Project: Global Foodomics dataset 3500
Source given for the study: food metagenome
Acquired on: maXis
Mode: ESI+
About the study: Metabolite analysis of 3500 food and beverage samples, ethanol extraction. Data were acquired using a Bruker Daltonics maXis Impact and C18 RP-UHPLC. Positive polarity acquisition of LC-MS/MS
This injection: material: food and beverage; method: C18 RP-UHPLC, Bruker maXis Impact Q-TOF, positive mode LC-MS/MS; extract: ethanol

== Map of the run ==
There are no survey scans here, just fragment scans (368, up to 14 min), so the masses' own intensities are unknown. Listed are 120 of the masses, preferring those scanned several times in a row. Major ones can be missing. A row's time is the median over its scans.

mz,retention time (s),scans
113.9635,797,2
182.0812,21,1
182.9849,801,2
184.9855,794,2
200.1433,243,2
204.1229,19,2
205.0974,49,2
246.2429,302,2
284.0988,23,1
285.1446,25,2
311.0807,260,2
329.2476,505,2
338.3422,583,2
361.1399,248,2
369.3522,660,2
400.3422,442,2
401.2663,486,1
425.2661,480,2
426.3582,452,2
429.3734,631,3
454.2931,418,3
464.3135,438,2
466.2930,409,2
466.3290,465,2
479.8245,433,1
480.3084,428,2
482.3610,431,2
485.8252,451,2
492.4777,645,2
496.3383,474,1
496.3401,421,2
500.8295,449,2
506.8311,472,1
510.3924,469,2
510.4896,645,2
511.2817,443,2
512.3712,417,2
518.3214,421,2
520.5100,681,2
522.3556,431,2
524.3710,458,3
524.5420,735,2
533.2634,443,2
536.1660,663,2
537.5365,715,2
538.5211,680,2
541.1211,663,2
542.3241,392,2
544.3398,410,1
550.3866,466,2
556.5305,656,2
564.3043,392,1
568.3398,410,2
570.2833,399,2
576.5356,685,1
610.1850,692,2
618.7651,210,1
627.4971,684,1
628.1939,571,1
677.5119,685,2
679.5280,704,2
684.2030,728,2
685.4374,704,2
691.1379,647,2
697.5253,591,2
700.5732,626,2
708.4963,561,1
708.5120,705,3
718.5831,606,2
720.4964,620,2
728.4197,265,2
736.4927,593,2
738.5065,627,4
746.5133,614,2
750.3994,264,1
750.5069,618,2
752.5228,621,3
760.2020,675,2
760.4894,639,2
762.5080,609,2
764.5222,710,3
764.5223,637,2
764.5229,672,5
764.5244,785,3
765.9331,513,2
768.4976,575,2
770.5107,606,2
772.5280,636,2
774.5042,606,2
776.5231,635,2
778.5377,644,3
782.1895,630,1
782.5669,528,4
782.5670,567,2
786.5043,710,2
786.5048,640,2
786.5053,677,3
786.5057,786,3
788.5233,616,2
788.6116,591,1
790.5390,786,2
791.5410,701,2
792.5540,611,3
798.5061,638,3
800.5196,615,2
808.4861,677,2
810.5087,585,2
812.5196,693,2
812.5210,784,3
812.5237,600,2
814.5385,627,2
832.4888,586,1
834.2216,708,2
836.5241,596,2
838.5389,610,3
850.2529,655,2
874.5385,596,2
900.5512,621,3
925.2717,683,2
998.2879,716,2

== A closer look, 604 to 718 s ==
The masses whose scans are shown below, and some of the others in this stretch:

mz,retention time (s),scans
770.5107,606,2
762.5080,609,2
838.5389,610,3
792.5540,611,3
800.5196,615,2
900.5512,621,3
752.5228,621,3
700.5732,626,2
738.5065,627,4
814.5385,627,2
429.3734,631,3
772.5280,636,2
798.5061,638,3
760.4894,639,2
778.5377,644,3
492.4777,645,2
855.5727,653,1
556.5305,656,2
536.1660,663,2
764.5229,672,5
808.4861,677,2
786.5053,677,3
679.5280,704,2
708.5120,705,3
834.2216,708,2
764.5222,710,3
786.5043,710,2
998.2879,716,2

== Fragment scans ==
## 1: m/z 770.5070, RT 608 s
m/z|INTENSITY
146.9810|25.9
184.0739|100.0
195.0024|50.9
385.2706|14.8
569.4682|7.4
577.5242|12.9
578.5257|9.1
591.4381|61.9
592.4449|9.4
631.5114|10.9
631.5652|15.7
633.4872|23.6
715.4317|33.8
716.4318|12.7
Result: Tentative composition C45H73NO7P+. A better scan would help confirm this.
Annotated peaks: 631.5652 C44H73NO+•

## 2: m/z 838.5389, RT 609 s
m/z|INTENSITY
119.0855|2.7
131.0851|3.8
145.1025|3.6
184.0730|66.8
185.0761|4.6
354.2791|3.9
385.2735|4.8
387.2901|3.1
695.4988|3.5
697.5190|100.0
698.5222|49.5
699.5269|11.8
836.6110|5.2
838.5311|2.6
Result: Tentative composition C49H77NO8P+. Class: Glycerophospholipids.
Annotated peaks: 838.5311 C49H77NO8P+ precursor; 697.5190 C47H69O4+; 385.2735 C25H37O3+

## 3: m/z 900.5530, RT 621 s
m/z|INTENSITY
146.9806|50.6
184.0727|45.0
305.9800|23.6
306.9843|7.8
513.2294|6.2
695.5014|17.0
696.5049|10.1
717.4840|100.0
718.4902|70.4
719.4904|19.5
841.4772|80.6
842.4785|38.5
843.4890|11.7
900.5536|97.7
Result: Probably PC 44:12, C52H80NO8P, as [M+Na]+.
Annotated peaks: 900.5536 C52H80NNaO8P+ precursor; 843.4890 C49H73NaO8P+ (loss of C3H7N); 841.4772 C49H71NaO8P+ (loss of C3H9N); 146.9806 C2H5NaO4P+

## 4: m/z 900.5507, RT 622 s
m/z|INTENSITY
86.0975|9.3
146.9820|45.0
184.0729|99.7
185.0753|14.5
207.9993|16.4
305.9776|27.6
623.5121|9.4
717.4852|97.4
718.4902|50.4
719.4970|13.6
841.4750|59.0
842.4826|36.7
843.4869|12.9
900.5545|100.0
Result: Tentative composition C52H80NNaO8P+. Class: Glycerophospholipids.
Annotated peaks: 900.5545 C52H80NNaO8P+ precursor; 842.4826 C49H72NaO8P+•; 841.4750 C49H71NaO8P+ (loss of C3H9N); 146.9820 C2H5NaO4P+

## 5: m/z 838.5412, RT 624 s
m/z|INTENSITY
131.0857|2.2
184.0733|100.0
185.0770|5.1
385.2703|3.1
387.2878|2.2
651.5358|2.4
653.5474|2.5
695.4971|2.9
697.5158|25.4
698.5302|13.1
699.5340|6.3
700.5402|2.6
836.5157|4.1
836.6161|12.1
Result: Tentative composition C49H77NO8P+. Class: Glycerophospholipids.

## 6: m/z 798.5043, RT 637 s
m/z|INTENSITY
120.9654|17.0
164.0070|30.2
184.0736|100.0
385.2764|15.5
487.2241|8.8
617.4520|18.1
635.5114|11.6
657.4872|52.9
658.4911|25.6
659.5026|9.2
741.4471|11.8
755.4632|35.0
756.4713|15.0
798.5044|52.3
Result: Tentative composition C44H74NNaO8P+.
Annotated peaks: 798.5044 C44H74NNaO8P+ precursor; 756.4713 C42H70NaO8P+•; 755.4632 C42H69NaO8P+ (loss of C2H5N); 741.4471 C41H67NaO8P+ (loss of C3H7N); 487.2241 C27H36O6P+; 385.2764 C28H35N+•; 164.0070 C2H8NNaO4P+

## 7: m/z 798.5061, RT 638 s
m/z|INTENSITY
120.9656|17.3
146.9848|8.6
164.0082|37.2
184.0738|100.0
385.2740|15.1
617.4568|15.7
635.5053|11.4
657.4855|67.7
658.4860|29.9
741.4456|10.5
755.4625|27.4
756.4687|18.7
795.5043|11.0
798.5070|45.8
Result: Tentative composition C44H74NNaO8P+.
Annotated peaks: 798.5070 C44H74NNaO8P+ precursor; 756.4687 C42H70NaO8P+•; 755.4625 C42H69NaO8P+ (loss of C2H5N); 741.4456 C41H67NaO8P+ (loss of C3H7N); 635.5053 C42H67O4+; 617.4568 C41H61O4+; 385.2740 C25H37O3+; 164.0082 C2H8NNaO4P+; 146.9848 C4H4O4P+

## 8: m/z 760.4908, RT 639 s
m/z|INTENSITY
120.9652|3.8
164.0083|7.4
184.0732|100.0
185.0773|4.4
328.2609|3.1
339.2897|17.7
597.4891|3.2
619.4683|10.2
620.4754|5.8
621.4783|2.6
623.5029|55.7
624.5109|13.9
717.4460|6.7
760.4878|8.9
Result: Tentative composition C43H71NO8P+.
Annotated peaks: 760.4878 C43H71NO8P+ precursor; 717.4460 C41H66O8P+ (loss of C2H5N); 623.5029 C41H67O4+; 339.2897 C21H39O3+

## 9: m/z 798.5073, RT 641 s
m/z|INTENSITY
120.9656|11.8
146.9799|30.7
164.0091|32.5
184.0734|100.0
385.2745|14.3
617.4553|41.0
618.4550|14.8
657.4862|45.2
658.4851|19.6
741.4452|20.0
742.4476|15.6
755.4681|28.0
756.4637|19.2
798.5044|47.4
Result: Tentative composition C44H74NNaO8P+.
Annotated peaks: 798.5044 C44H74NNaO8P+ precursor; 741.4452 C41H67NaO8P+ (loss of C3H7N); 658.4851 C43H64NO4+; 385.2745 C25H37O3+

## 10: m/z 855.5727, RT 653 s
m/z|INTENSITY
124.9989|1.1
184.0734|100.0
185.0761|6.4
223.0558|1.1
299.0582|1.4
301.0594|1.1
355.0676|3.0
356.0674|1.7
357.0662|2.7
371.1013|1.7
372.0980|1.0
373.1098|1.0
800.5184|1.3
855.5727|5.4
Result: A weak lead: PC 42:10, C50H80NO8P, [M+H]+. The selected precursor is its M+1 isotope peak.

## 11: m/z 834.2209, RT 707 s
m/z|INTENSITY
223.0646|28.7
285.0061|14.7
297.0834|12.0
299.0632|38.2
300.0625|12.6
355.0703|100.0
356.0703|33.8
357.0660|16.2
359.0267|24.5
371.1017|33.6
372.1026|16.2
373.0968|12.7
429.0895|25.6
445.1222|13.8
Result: Likely siloxane background ion.

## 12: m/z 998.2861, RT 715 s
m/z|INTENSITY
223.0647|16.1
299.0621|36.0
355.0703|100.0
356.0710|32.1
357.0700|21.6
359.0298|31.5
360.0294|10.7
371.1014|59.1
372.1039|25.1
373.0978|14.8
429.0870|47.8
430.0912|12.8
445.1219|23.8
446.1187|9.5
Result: Likely siloxane background ion.

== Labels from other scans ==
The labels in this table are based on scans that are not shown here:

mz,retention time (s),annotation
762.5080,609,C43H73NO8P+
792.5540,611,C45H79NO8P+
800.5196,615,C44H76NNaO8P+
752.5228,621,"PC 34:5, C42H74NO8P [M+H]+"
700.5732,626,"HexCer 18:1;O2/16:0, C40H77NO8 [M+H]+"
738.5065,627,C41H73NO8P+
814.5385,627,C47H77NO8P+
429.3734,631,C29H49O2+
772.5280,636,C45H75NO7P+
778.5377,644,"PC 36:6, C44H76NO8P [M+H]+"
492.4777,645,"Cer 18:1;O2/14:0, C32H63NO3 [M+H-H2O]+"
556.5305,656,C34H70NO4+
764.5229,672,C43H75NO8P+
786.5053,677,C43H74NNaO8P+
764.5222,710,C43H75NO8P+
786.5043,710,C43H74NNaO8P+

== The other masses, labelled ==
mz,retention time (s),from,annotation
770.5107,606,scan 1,tentatively C45H73NO7P+
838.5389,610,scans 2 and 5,tentatively C49H77NO8P+
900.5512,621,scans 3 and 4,"likely PC 44:12, C52H80NO8P [M+Na]+"
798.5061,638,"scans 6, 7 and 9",tentatively C44H74NNaO8P+
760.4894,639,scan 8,tentatively C43H71NO8P+
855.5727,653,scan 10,perhaps an isotope peak of C50H81NO8P+
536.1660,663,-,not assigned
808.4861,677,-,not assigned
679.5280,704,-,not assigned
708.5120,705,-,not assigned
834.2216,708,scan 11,probably a siloxane background ion
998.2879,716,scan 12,probably a siloxane background ion